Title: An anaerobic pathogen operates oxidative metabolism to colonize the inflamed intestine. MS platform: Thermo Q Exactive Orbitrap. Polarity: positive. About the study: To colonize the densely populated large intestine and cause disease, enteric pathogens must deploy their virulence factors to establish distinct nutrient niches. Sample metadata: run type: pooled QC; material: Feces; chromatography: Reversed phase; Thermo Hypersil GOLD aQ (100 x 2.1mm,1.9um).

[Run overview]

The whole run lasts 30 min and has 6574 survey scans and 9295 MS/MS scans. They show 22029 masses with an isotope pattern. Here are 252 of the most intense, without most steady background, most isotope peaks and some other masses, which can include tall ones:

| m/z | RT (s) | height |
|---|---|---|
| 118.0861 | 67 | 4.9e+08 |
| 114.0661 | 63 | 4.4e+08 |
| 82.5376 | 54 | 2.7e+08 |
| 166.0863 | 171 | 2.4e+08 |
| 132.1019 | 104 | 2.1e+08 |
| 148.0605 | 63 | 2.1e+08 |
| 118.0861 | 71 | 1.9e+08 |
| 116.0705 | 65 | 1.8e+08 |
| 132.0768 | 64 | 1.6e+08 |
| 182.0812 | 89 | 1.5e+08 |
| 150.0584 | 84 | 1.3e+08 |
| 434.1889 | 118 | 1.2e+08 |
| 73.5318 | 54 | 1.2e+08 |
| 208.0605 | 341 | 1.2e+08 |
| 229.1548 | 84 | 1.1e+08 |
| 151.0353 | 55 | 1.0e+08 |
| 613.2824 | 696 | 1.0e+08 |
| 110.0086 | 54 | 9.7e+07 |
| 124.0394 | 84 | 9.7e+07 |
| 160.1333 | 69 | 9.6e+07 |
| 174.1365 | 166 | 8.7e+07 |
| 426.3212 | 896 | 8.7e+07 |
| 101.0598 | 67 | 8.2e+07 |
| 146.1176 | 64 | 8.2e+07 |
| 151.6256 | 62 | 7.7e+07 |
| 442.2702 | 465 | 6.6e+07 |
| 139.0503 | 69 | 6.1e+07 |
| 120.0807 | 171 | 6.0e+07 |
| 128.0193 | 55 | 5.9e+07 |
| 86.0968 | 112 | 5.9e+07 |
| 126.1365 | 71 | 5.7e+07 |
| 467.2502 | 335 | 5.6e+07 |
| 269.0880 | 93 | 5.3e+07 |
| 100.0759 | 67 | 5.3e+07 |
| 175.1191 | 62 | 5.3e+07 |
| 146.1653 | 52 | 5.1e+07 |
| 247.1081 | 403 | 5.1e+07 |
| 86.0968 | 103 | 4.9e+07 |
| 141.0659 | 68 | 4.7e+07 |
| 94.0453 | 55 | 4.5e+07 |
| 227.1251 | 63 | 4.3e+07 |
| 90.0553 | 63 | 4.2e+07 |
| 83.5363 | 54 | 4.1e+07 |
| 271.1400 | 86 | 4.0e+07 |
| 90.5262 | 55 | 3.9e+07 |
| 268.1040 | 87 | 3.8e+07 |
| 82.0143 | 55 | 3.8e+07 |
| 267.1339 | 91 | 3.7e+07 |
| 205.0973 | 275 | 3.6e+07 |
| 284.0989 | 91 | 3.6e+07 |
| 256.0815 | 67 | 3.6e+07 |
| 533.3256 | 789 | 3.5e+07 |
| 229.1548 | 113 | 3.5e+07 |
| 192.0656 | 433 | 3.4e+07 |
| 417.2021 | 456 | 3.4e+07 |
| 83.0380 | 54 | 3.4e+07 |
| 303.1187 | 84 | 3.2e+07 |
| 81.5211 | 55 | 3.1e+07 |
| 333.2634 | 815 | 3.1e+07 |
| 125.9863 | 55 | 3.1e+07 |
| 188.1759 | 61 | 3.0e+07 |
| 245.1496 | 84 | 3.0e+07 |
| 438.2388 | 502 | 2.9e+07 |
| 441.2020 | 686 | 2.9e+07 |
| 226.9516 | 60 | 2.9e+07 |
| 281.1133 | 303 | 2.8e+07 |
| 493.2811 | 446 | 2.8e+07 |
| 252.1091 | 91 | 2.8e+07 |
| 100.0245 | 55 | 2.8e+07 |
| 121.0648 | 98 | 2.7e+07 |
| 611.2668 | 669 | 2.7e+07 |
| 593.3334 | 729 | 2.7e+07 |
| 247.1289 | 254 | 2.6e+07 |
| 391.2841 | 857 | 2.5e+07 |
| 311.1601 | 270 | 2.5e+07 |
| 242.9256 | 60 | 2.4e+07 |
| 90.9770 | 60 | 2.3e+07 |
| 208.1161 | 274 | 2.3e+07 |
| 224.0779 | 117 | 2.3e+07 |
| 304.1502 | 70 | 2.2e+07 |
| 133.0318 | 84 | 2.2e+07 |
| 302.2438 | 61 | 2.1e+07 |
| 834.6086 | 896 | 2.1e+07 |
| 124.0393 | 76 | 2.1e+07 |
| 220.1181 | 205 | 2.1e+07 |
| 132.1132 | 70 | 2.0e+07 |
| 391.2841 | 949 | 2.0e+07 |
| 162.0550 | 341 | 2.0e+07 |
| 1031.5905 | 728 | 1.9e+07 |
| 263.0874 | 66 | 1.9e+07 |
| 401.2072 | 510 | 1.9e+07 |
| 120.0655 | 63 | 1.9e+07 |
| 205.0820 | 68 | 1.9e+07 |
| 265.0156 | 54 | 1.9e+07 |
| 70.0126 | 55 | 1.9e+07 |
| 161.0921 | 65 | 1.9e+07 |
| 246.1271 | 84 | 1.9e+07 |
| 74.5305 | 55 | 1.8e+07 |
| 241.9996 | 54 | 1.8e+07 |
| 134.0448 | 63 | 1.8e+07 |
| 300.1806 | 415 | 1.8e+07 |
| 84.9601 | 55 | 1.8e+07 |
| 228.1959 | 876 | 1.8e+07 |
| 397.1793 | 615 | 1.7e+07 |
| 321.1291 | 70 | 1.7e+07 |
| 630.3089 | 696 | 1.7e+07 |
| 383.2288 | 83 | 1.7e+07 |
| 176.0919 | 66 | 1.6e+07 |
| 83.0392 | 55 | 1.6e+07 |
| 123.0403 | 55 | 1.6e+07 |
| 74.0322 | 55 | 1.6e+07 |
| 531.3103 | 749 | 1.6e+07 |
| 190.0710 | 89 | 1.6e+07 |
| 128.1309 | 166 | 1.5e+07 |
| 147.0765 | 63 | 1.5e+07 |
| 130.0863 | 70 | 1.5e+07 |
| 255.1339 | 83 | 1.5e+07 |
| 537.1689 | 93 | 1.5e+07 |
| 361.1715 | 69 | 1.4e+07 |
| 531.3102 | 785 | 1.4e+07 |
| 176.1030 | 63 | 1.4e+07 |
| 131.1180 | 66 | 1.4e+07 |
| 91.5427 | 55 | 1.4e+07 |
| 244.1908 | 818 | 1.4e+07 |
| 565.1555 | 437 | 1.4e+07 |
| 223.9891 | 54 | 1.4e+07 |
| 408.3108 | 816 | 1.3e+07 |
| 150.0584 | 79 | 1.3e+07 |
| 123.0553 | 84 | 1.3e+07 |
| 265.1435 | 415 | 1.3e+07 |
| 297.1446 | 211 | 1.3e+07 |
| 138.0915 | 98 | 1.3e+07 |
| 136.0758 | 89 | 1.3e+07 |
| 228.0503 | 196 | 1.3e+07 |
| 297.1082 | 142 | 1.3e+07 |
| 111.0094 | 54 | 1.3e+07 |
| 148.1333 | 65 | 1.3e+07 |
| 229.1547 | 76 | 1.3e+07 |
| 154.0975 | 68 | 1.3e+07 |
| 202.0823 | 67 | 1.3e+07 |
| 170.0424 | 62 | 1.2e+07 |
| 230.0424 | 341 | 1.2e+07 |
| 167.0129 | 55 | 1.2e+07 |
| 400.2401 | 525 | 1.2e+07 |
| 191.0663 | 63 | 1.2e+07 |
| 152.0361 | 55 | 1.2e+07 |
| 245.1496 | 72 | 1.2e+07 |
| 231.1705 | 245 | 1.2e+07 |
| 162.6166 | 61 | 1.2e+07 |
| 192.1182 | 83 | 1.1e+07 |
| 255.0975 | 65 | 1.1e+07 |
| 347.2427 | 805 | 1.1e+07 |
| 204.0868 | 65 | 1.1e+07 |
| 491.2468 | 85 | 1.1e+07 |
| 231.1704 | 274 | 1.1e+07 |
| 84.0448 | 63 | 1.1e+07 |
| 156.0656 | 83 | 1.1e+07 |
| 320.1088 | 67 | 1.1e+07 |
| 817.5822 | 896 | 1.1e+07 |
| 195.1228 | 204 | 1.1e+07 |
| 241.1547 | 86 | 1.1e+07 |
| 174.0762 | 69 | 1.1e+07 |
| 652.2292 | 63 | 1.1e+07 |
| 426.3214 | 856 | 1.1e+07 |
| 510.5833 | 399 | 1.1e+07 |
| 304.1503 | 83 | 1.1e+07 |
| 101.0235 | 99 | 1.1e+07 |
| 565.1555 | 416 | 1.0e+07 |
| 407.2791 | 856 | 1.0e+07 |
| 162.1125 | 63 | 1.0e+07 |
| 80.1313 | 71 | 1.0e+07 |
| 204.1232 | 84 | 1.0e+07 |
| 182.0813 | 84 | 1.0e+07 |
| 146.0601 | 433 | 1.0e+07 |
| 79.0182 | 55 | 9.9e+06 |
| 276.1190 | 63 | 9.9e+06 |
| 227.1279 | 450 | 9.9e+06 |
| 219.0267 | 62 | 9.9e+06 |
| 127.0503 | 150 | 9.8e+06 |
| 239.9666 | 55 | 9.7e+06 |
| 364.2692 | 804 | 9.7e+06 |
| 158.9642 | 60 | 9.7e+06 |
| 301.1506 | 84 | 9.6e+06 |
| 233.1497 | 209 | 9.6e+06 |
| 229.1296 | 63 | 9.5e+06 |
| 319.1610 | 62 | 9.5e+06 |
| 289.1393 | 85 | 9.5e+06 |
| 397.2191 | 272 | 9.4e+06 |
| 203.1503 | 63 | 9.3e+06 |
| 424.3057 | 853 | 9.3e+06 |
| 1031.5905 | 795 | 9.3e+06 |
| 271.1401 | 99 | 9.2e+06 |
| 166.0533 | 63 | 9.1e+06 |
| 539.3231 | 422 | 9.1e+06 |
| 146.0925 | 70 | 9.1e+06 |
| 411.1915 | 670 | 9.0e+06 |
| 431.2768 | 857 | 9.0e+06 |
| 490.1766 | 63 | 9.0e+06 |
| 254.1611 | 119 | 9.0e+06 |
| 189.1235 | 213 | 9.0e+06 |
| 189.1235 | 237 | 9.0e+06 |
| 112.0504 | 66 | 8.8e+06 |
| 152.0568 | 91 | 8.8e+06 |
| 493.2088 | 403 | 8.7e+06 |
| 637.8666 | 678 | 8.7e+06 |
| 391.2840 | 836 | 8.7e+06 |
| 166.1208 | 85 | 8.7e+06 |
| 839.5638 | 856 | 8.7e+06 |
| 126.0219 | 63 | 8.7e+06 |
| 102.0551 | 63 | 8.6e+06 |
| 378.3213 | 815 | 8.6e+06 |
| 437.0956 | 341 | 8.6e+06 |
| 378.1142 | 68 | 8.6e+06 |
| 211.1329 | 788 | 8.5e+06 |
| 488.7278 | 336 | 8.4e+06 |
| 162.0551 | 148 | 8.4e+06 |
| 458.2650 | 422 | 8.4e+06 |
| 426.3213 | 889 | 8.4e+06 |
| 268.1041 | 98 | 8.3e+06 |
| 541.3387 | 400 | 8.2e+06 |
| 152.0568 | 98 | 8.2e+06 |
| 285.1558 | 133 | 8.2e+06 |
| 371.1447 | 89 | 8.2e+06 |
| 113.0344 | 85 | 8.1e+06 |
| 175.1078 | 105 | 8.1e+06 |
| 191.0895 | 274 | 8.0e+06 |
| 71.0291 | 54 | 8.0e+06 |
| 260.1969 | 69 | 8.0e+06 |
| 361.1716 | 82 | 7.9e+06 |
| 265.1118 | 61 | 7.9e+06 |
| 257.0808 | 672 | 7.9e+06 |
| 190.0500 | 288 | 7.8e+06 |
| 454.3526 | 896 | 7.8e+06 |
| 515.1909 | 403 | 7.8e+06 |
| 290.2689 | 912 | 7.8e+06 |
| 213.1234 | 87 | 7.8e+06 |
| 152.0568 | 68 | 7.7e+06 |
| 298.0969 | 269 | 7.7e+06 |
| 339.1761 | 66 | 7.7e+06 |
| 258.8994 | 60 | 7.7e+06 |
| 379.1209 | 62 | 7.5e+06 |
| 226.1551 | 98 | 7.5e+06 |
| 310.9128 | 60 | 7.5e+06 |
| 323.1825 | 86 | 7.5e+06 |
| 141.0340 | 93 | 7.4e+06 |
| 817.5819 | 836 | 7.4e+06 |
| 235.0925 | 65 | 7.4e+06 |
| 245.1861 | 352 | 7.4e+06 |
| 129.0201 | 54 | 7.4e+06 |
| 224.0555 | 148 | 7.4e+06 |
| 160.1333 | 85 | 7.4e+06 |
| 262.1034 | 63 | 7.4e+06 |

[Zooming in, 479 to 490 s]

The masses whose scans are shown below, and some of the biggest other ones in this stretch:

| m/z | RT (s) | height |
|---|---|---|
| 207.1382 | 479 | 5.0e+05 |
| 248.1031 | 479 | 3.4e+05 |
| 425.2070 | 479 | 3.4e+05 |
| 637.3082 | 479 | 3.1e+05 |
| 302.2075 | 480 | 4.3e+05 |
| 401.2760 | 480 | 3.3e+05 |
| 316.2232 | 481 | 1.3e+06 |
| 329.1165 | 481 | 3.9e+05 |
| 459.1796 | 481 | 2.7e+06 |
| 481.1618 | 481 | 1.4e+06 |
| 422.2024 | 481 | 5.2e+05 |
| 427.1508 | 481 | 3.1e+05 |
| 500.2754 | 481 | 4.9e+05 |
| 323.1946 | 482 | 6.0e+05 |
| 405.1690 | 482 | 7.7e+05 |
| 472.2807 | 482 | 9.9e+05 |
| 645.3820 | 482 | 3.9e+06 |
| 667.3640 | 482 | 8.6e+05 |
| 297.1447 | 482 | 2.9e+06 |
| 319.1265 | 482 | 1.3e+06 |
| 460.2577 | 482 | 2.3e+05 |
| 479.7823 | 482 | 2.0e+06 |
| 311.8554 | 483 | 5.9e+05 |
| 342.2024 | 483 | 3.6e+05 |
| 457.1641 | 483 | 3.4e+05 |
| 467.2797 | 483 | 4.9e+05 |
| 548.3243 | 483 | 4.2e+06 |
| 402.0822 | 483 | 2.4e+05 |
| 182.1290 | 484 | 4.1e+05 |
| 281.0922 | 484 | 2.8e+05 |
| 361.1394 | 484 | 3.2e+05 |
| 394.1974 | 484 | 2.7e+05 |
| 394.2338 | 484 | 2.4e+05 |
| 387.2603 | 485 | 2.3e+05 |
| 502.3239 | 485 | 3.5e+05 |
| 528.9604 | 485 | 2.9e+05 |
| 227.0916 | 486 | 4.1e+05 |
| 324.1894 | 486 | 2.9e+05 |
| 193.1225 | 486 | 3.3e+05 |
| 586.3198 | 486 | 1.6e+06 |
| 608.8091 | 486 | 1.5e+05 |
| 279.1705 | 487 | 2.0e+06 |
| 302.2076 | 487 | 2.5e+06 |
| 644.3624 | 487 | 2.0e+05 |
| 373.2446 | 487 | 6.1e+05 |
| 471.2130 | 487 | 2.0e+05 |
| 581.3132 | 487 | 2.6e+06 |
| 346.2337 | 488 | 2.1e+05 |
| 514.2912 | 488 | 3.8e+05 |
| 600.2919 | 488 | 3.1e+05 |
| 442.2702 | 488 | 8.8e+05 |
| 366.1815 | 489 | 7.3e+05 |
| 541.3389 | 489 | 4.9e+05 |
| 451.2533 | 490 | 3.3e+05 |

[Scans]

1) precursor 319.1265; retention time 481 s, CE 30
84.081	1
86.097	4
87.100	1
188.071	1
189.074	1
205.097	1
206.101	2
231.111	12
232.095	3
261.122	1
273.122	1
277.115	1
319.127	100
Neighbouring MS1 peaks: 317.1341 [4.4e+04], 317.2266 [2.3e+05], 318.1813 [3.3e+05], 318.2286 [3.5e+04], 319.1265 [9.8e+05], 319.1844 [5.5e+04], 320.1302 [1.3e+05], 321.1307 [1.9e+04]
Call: Ion C14H20N2NaO5+, likely [M+Na]+ of C14H20N2O5; structure open. Confidence 0.90. Class: Carboxylic acids and derivatives.
Assigned peaks: 84.081 = C5H10N+; 86.097 = C5H12N+; 188.071 = C11H10NO2+; 189.074 = C6H14NaO5+; 205.097 = C11H13N2O2+; 231.111 = C11H16N2NaO2+ loss of C3H4O3; 232.095 = C11H15NNaO3+ loss of C3H5NO2; 261.122 = C12H18N2NaO3+ loss of C2H2O2; 273.122 = C13H18N2NaO3+ loss of CH2O2; 277.115 = C12H18N2NaO4+ loss of C2H2O; 319.127 = precursor

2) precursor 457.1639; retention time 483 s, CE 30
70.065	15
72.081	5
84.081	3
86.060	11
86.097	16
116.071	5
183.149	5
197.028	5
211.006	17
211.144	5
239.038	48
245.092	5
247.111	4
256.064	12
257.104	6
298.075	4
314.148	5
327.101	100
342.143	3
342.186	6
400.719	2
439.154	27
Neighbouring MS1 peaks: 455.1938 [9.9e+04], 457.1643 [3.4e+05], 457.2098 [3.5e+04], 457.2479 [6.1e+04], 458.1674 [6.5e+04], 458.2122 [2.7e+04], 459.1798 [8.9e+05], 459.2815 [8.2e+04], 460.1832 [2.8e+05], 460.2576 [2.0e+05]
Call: Losses from the precursor: H2O to 439.154. Small ions: 116.071 C5H10NO2+, 86.097 C5H12N+, 86.060 C4H8NO+, 72.081 C4H10N+, 70.065 C4H8N+.

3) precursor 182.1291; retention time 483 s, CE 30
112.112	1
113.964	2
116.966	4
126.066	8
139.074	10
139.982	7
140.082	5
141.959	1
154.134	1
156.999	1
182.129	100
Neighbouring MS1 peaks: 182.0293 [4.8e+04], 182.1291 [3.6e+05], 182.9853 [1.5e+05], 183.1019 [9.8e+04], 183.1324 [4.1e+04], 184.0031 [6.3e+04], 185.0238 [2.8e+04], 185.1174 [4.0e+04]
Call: Ion formula C9H16N3O+; adduct and structure open. Possibly formed in the source. Confidence 0.94.
Assigned peaks: 112.112 = C7H14N+ loss of C2H2N2O; 126.066 = C5H8N3O+ loss of C4H8; 139.074 = C6H9N3O+•; 140.082 = C6H10N3O+ loss of C3H6; 154.134 = C8H16N3+ loss of CO; 182.129 = precursor

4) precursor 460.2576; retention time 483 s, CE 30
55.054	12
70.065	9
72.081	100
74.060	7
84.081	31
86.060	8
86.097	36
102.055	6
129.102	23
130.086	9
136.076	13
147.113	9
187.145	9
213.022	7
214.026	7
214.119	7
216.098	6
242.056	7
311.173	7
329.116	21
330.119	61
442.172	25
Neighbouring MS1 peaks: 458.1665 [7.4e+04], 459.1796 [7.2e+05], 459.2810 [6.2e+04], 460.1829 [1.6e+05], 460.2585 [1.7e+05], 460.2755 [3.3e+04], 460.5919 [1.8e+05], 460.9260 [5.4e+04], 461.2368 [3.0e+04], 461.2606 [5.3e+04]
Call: Small ions: 147.113 C6H15N2O2+, 136.076 C8H10NO+, 130.086 C6H12NO2+, 129.102 C6H13N2O+, 102.055 C4H8NO2+, 86.097 C5H12N+, 86.060 C4H8NO+, 84.081 C5H10N+, 74.060 C3H8NO+, 72.081 C4H10N+, 70.065 C4H8N+, 55.054 C4H7+. The spectrum may be mixed.

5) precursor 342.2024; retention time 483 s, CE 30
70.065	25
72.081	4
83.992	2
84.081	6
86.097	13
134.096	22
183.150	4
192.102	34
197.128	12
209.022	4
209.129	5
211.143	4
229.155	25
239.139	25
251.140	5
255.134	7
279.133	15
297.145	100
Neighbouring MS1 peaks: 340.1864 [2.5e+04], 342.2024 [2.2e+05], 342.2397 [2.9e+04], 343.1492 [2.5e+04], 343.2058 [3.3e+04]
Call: Ion formula C16H28N3O5+; adduct and structure open. This ion alone may not settle the call. Confidence 0.94.
Assigned peaks: 70.065 = C4H8N+; 84.081 = C5H10N+; 86.097 = C5H12N+; 134.096 = C9H12N+; 192.102 = C11H14NO2+; 197.128 = C10H17N2O2+; 209.129 = C11H17N2O2+; 229.155 = C11H21N2O3+; 239.139 = C12H19N2O3+; 251.140 = C13H19N2O3+ loss of C3H9NO2; 255.134 = C12H19N2O4+ loss of C4H9NO; 297.145 = C14H21N2O5+ loss of C2H7N

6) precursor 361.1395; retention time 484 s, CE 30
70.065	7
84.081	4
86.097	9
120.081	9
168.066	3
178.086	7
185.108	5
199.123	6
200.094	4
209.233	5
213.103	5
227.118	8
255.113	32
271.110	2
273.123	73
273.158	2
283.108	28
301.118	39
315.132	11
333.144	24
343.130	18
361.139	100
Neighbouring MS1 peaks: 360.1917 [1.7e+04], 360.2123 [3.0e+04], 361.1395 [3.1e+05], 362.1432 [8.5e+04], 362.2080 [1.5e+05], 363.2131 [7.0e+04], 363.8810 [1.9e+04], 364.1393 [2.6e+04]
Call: Ion C18H21N2O6+, likely [M+H]+ of C18H20N2O6; structure open. Confidence 0.95.
Candidates for C18H20N2O6 [M+H]+, with the chance of each: CC1=C(CCC(=O)O)C(=Cc2[nH]c(C=O)c(C)c2CCC(=O)O)NC1=O (in silico): 9%; Cc1c(-c2[nH]c(C=O)c(CCC(=O)O)c2C)[nH]c(C=O)c1CCC(=O)O (in silico): 3%; Cc1c(C=O)[nH]c(-c2[nH]c(C=O)c(C)c2CCC(=O)O)c1CCC(=O)O (in silico): 3%; none of these: 85%
Assigned peaks: 70.065 = C4H8N+; 84.081 = C5H10N+; 86.097 = C5H12N+; 120.081 = C8H10N+; 178.086 = C10H12NO2+; 185.108 = C12H13N2+; 199.123 = C13H15N2+; 213.103 = C13H13N2O+; 227.118 = C14H15N2O+; 255.113 = C15H15N2O2+; 273.123 = C15H17N2O3+ loss of C3H4O3; 283.108 = C16H15N2O3+ loss of C2H6O3; 301.118 = C16H17N2O4+ loss of C2H4O2; 333.144 = C17H21N2O5+ loss of CO; 343.130 = C18H19N2O5+ loss of H2O; 361.139 = precursor

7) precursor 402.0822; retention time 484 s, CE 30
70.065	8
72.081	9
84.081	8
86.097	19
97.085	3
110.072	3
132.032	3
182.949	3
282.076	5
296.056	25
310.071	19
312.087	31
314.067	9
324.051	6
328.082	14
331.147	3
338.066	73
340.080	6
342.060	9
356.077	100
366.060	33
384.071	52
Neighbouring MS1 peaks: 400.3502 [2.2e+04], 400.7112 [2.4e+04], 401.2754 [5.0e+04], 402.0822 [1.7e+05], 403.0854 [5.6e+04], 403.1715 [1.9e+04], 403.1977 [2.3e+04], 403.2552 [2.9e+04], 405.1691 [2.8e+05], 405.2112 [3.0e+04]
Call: Ion C19H16NO9+, likely [M+H]+ of C19H15NO9; structure open. Confidence 0.95.
Assigned peaks: 70.065 = C4H8N+; 282.076 = C16H12NO4+; 296.056 = C16H10NO5+; 310.071 = C17H12NO5+ loss of C2H4O4; 312.087 = C17H14NO5+ loss of C2H2O4; 314.067 = C16H12NO6+ loss of C3H4O3; 324.051 = C17H10NO6+ loss of C2H6O3; 328.082 = C17H14NO6+ loss of C2H2O3; 338.066 = C18H12NO6+ loss of CH2O2 + H2O; 356.077 = C18H14NO7+ loss of CH2O2

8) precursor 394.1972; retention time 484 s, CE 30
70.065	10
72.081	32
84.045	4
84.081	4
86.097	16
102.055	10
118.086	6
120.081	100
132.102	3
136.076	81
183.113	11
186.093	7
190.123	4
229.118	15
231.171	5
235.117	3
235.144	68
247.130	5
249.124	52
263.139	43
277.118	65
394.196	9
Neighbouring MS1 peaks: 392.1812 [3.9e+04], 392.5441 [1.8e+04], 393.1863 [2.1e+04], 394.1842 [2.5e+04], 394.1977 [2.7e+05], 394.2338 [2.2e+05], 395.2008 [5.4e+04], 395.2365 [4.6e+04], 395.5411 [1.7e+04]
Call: Ion C19H28N3O6+, likely [M+H]+ of C19H27N3O6; structure open. Confidence 0.98.
Candidates for C19H27N3O6 [M+H]+, with the chance of each: Phe-Glu-Val, CC(C)C(NC(=O)C(CCC(=O)O)NC(=O)C(N)Cc1ccccc1)C(=O)O: 24%; Glu-Phe-Val, CC(C)C(NC(=O)C(Cc1ccccc1)NC(=O)C(N)CCC(=O)O)C(=O)O: 8%; none of these: 68%
Assigned peaks: 70.065 = C4H8N+; 72.081 = C4H10N+; 86.097 = C5H12N+; 102.055 = C4H8NO2+; 118.086 = C5H12NO2+; 120.081 = C8H10N+; 136.076 = C8H10NO+; 183.113 = C9H15N2O2+; 186.093 = C12H12NO+; 190.123 = C12H16NO+; 229.118 = C10H17N2O4+; 231.171 = C11H23N2O3+; 235.144 = C13H19N2O2+; 247.130 = C10H19N2O5+; 249.124 = C13H17N2O3+; 263.139 = C14H19N2O3+; 277.118 = C14H17N2O4+; 394.196 = precursor

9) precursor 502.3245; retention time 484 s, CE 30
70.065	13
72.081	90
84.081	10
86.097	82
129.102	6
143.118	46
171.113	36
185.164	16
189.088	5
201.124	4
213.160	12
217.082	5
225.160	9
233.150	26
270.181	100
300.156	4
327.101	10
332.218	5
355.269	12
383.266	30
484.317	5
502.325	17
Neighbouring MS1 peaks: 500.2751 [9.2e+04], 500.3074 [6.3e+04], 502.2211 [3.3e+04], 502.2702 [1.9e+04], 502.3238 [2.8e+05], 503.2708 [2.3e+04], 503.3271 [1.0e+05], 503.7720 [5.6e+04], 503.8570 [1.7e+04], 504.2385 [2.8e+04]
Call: Ion C23H44N5O7+, likely [M+H]+ of C23H43N5O7; structure open. Confidence 0.97. Class: Carboxylic acids and derivatives.
Assigned peaks: 70.065 = C4H8N+; 72.081 = C4H10N+; 84.081 = C5H10N+; 86.097 = C5H12N+; 129.102 = C6H13N2O+; 143.118 = C7H15N2O+; 171.113 = C8H15N2O2+; 185.164 = C10H21N2O+; 189.088 = C7H13N2O4+; 201.124 = C9H17N2O3+; 213.160 = C11H21N2O2+; 217.082 = C8H13N2O5+; 225.160 = C12H21N2O2+; 233.150 = C10H21N2O4+; 270.181 = C13H24N3O3+; 300.156 = C13H22N3O5+; 332.218 = C15H30N3O5+; 383.266 = C19H35N4O4+; 502.325 = precursor

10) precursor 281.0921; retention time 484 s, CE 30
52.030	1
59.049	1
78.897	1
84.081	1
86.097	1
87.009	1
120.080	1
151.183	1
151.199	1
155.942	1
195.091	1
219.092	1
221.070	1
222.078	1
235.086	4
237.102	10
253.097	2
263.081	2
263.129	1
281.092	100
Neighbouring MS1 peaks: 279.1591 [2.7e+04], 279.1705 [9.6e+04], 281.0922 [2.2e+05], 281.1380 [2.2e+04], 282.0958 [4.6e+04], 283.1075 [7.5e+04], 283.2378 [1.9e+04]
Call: Ion C16H13N2O3+, likely [M+H]+ of C16H12N2O3; structure open. Confidence 0.89.
Assigned peaks: 219.092 = C15H11N2+ loss of CH2O3; 235.086 = C15H11N2O+ loss of CH2O2; 237.102 = C15H13N2O+ loss of CO2; 253.097 = C15H13N2O2+ loss of CO; 263.081 = C16H11N2O2+ loss of H2O; 281.092 = precursor

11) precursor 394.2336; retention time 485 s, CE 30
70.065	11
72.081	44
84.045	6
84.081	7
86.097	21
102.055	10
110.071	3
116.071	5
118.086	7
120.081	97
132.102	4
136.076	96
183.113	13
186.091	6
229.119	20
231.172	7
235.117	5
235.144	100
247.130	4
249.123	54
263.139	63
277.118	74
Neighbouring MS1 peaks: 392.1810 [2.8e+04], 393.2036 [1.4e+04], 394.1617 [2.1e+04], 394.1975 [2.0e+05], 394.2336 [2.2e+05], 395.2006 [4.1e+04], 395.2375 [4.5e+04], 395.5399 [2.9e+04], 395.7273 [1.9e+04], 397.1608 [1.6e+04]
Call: Tentatively Tyr-Val-Leu, CC(C)CC(NC(=O)C(NC(=O)C(N)Cc1ccc(O)cc1)C(C)C)C(=O)O or a related isomer (C20H31N3O5, [M+H]+). Confidence 0.50.
Assigned peaks: 70.065 = C4H8N+; 72.081 = C4H10N+; 84.045 = C4H6NO+; 84.081 = C5H10N+; 86.097 = C5H12N+; 102.055 = C4H8NO2+; 116.071 = C5H10NO2+; 118.086 = C5H12NO2+; 120.081 = C8H10N+; 136.076 = C8H10NO+; 183.113 = C9H15N2O2+; 186.091 = C12H12NO+; 229.119 = C10H17N2O4+; 235.144 = C13H19N2O2+; 249.123 = C13H17N2O3+; 263.139 = C14H19N2O3+; 277.118 = C14H17N2O4+

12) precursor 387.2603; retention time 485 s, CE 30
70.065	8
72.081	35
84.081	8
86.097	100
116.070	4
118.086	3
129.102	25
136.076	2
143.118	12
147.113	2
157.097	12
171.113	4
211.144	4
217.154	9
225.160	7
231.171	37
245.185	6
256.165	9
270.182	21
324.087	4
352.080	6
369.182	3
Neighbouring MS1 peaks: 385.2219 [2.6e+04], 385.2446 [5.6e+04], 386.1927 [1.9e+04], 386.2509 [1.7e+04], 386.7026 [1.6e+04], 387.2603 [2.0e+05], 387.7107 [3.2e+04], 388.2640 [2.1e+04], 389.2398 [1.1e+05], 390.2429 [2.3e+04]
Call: Ion C18H35N4O5+, likely [M+H]+ of C18H34N4O5; structure open. Confidence 0.97. Class: Polypeptides.
Assigned peaks: 70.065 = C4H8N+; 72.081 = C4H10N+; 84.081 = C5H10N+; 86.097 = C5H12N+; 129.102 = C6H13N2O+; 143.118 = C7H15N2O+; 157.097 = C7H13N2O2+; 211.144 = C11H19N2O2+; 217.154 = C10H21N2O3+; 225.160 = C12H21N2O2+; 231.171 = C11H23N2O3+; 245.185 = C12H25N2O3+; 270.182 = C13H24N3O3+

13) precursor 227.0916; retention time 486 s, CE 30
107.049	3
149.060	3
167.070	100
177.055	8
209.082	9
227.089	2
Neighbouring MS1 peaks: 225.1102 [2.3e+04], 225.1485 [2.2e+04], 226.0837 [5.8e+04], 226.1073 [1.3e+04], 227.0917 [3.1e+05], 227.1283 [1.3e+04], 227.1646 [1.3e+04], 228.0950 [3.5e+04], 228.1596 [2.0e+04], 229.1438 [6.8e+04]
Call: Ion C11H15O5+, likely [M+H]+ of C11H14O5; structure open. Confidence 0.89.
Assigned peaks: 167.070 = C9H11O3+ loss of C2H4O2; 177.055 = C10H9O3+; 209.082 = C11H13O4+ loss of H2O

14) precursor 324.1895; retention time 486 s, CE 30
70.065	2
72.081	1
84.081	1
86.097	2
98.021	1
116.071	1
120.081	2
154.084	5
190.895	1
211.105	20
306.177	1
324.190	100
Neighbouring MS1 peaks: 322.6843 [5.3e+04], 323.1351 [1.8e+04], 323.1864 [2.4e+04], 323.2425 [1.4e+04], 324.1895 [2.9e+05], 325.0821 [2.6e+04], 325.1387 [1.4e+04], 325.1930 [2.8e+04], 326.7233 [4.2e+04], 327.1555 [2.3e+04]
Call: Ion C14H27N3NaO4+, likely [M+Na]+ of C14H27N3O4; structure open. Confidence 0.96.
Assigned peaks: 70.065 = C4H8N+; 72.081 = C4H10N+; 84.081 = C5H10N+; 86.097 = C5H12N+; 98.021 = C2H5NNaO2+; 116.071 = C5H10NO2+; 120.081 = C8H10N+; 154.084 = C6H13NNaO2+; 211.105 = C8H16N2NaO3+; 324.190 = precursor

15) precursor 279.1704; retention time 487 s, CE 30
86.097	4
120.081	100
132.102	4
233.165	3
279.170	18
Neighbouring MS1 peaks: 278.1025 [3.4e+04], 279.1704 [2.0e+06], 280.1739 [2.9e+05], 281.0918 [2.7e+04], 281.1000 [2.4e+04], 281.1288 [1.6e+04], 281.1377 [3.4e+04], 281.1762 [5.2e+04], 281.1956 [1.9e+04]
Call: Tentatively H-Phe-Leu-OH, CC(C)CC(NC(=O)C(N)Cc1ccccc1)C(=O)O or a related isomer (C15H22N2O3, [M+H]+). Confidence 0.55. Class: Carboxylic acids and derivatives.
Assigned peaks: 120.081 = C8H10N+; 279.170 = precursor

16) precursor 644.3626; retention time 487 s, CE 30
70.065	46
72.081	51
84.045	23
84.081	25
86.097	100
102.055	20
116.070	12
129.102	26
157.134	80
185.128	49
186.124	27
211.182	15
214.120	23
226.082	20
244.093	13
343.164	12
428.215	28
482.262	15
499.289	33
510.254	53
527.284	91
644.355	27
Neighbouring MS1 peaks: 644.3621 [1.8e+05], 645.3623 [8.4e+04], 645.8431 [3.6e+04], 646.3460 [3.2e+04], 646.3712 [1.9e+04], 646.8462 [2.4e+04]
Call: Ion C28H50N7O10+, likely [M+H]+ of C28H49N7O10; structure open. Confidence 0.99.
Assigned peaks: 70.065 = C4H8N+; 72.081 = C4H10N+; 84.045 = C4H6NO+; 84.081 = C5H10N+; 86.097 = C5H12N+; 102.055 = C4H8NO2+; 116.070 = C5H10NO2+; 129.102 = C6H13N2O+; 157.134 = C8H17N2O+; 185.128 = C9H17N2O2+; 186.124 = C8H16N3O2+; 211.182 = C12H23N2O+; 226.082 = C9H12N3O4+; 244.093 = C9H14N3O5+; 343.164 = C17H21N5O3+•; 428.215 = C18H30N5O7+; 482.262 = C22H36N5O7+; 527.284 = C23H39N6O8+; 644.355 = precursor

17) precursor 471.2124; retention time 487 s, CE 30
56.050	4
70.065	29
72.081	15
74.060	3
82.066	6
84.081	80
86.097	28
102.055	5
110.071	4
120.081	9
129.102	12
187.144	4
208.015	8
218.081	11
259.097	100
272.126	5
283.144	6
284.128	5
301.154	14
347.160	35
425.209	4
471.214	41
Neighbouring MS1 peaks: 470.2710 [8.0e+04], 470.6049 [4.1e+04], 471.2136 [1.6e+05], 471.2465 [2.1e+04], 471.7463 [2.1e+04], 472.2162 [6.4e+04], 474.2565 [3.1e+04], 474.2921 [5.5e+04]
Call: Best formula C25H30N2O7 as [M+H]+; not identified further.
Assigned peaks: 70.065 = C4H8N+; 72.081 = C4H10N+; 82.066 = C5H8N+; 84.081 = C5H10N+; 86.097 = C5H12N+; 102.055 = C4H8NO2+; 120.081 = C8H10N+; 129.102 = C6H13N2O+; 187.144 = C9H19N2O2+; 218.081 = C12H12NO3+; 259.097 = C15H15O4+; 283.144 = C17H19N2O2+; 284.128 = C17H18NO3+; 301.154 = C17H21N2O3+; 347.160 = C18H23N2O5+; 471.214 = precursor

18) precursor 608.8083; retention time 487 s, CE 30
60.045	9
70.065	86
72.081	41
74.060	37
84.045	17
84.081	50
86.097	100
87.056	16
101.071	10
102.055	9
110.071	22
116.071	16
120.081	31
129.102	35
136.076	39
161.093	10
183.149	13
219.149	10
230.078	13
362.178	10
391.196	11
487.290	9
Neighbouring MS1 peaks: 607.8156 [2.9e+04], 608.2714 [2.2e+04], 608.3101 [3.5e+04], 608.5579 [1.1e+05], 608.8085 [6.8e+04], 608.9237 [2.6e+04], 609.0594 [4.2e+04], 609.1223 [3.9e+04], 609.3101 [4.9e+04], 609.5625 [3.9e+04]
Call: Small ions: 136.076 C8H10NO+, 129.102 C6H13N2O+, 120.081 C8H10N+, 116.071 C5H10NO2+, 110.071 C5H8N3+, 102.055 C4H8NO2+, 101.071 C4H9N2O+, 86.097 C5H12N+, 84.081 C5H10N+, 84.045 C4H6NO+, 74.060 C3H8NO+, 72.081 C4H10N+, 70.065 C4H8N+, 60.045 C2H6NO+. The spectrum may be mixed.

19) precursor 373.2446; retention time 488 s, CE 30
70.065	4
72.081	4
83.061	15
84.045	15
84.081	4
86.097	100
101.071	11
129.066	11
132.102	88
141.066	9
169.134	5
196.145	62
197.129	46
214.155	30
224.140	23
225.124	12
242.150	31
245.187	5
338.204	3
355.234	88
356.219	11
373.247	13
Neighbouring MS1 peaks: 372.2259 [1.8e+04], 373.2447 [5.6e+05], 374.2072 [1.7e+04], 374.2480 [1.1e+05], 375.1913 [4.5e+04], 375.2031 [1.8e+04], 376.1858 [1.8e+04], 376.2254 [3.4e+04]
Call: Ion C17H33N4O5+, likely [M+H]+ of C17H32N4O5; structure open. Confidence 0.98.
Candidates for C17H32N4O5 [M+H]+, with the chance of each: Gln-Ile-Leu, CCC(C)C(NC(=O)C(N)CCC(N)=O)C(=O)NC(CC(C)C)C(=O)O: 13%; Gln-Leu-Leu, CC(C)CC(NC(=O)C(CC(C)C)NC(=O)C(N)CCC(N)=O)C(=O)O: 12%; Gln-Leu-Ile, CCC(C)C(NC(=O)C(CC(C)C)NC(=O)C(N)CCC(N)=O)C(=O)O: 8%; Gln-Ile-Ile, CCC(C)C(NC(=O)C(NC(=O)C(N)CCC(N)=O)C(C)CC)C(=O)O: 6%; none of these: 61%
Assigned peaks: 72.081 = C4H10N+; 83.061 = C4H7N2+; 84.045 = C4H6NO+; 84.081 = C5H10N+; 86.097 = C5H12N+; 101.071 = C4H9N2O+; 129.066 = C5H9N2O2+; 132.102 = C6H14NO2+; 141.066 = C6H9N2O2+; 169.134 = C9H17N2O+; 196.145 = C10H18N3O+; 197.129 = C10H17N2O2+; 214.155 = C10H20N3O2+; 224.140 = C11H18N3O2+; 225.124 = C11H17N2O3+; 242.150 = C11H20N3O3+; 245.187 = C12H25N2O3+; 355.234 = C17H31N4O4+ loss of H2O; 356.219 = C17H30N3O5+ loss of NH3; 373.247 = precursor

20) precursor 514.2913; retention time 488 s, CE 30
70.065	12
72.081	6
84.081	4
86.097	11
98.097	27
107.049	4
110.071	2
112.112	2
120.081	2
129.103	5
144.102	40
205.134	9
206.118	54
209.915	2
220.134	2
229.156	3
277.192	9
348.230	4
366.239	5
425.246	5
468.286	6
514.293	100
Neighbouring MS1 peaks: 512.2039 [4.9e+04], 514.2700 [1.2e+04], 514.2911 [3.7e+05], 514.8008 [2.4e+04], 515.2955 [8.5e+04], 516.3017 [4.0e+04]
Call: Candidate ion formulas, none certain: C28H40N3O6+ 0.75. The first would be C28H39N3O6 as [M+H]+. If C28H40N3O6+: fragments: 468.286 C27H38N3O4+, 366.239 C19H32N3O4+, 277.192 C16H25N2O2+, 220.134 C13H18NO2+, 206.118 C12H16NO2+, 205.134 C12H17N2O+, 144.102 C7H14NO2+, 129.103 C6H13N2O+, 112.112 C7H14N+, 110.071 C5H8N3+, 107.049 C7H7O+, 98.097 C6H12N+, 86.097 C5H12N+, 84.081 C5H10N+, 72.081 C4H10N+, 70.065 C4H8N+. Losses from the precursor: CH2O2 to 468.286.

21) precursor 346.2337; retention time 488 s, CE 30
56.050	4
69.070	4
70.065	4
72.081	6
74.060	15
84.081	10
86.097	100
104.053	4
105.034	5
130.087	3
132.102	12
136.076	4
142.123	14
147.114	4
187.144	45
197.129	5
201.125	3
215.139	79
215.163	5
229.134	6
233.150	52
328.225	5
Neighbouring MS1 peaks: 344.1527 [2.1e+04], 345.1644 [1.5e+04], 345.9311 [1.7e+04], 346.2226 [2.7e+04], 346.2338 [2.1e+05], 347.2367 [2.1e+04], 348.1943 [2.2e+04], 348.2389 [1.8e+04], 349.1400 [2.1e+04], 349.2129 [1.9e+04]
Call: Ion C16H32N3O5+, likely [M+H]+ of C16H31N3O5; structure open. Confidence 0.96. Class: Polypeptides.
Candidates for C16H31N3O5 [M+H]+, with the chance of each: Thr-Ile-Ile, CCC(C)C(NC(=O)C(NC(=O)C(N)C(C)O)C(C)CC)C(=O)O: 13%; Thr-Ile-Leu, CCC(C)C(NC(=O)C(N)C(C)O)C(=O)NC(CC(C)C)C(=O)O: 7%; Thr-Leu-Ile, CCC(C)C(NC(=O)C(CC(C)C)NC(=O)C(N)C(C)O)C(=O)O: 5%; none of these: 75%
Assigned peaks: 72.081 = C4H10N+; 74.060 = C3H8NO+; 84.081 = C5H10N+; 86.097 = C5H12N+; 105.034 = C7H5O+; 132.102 = C6H14NO2+; 142.123 = C8H16NO+; 187.144 = C9H19N2O2+; 197.129 = C10H17N2O2+; 215.139 = C10H19N2O3+; 229.134 = C14H17N2O+; 233.150 = C10H21N2O4+

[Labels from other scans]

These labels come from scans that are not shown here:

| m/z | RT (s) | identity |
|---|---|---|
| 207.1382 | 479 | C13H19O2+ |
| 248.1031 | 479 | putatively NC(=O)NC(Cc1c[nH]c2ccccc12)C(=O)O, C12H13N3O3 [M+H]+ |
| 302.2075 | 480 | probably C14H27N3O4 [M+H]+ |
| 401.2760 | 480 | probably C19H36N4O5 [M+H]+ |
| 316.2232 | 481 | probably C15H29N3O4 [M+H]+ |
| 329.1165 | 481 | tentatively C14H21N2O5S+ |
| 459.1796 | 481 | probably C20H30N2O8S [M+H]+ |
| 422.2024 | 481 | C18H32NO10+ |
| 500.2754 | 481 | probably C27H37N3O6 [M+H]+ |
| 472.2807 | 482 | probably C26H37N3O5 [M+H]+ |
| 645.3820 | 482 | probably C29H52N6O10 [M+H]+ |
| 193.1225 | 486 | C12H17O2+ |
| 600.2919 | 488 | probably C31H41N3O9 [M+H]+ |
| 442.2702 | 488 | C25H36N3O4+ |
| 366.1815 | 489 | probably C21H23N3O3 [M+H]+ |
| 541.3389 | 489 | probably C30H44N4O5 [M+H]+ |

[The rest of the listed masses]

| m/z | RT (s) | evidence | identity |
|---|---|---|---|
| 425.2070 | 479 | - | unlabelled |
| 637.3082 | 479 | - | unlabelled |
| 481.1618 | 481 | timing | probably [M+Na]+ of the molecule that gives 459.1796 (C20H30N2O8S) |
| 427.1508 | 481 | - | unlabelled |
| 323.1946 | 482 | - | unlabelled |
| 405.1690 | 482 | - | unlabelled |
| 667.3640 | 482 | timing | probably [M+Na]+ of the molecule that gives 645.3820 (C29H52N6O10) |
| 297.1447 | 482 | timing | probably [M+H]+ of the molecule that gives 319.1265 (C14H20N2O5) |
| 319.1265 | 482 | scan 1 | probably C14H20N2O5 [M+Na]+ |
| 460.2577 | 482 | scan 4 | unlabelled |
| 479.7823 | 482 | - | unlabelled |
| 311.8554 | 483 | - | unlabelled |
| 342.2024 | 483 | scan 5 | probably C16H28N3O5+ |
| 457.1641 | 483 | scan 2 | unlabelled |
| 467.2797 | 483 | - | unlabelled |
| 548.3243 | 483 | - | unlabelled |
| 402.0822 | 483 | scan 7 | probably C19H15NO9 [M+H]+ |
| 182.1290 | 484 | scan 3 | C9H16N3O+ |
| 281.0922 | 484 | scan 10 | probably C16H12N2O3 [M+H]+ |
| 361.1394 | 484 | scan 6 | probably C18H20N2O6 [M+H]+ |
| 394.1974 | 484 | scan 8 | probably C19H27N3O6 [M+H]+ |
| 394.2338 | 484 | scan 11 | tentatively Tyr-Val-Leu or an isomer, C20H31N3O5 [M+H]+ |
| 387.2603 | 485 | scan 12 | probably C18H34N4O5 [M+H]+ |
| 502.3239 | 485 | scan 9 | probably C23H43N5O7 [M+H]+ |
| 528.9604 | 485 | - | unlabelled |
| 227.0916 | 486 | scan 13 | probably C11H14O5 [M+H]+ |
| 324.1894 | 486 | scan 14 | probably C14H27N3O4 [M+Na]+ |
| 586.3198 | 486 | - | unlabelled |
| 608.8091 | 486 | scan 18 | unlabelled |
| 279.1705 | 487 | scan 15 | tentatively H-Phe-Leu-OH or an isomer, C15H22N2O3 [M+H]+ |
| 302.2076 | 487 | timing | probably [M+H]+ of the molecule that gives 324.1894 (C14H27N3O4) |
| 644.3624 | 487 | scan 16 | probably C28H49N7O10 [M+H]+ |
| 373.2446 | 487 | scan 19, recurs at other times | probably C17H32N4O5 [M+H]+ (perhaps background, or a peak's tail) |
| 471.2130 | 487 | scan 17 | probably C25H30N2O7 [M+H]+ |
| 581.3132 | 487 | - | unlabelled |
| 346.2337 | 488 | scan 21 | probably C16H31N3O5 [M+H]+ |
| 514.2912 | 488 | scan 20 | unlabelled |
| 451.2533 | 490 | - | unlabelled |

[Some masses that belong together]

- At 481 s, 2 masses probably come from one molecule, C20H30N2O8S: 459.1796 [M+H]+ and 481.1618 [M+Na]+.
- At 482 s, 2 masses probably come from one molecule, C29H52N6O10: 645.3820 [M+H]+ and 667.3640 [M+Na]+.
- At 482 s, 2 masses probably come from one molecule, C14H20N2O5: 319.1265 [M+Na]+ and 297.1447 [M+H]+.
- At 486 s, 2 masses probably come from one molecule, C14H27N3O4: 324.1894 [M+Na]+ and 302.2076 [M+H]+.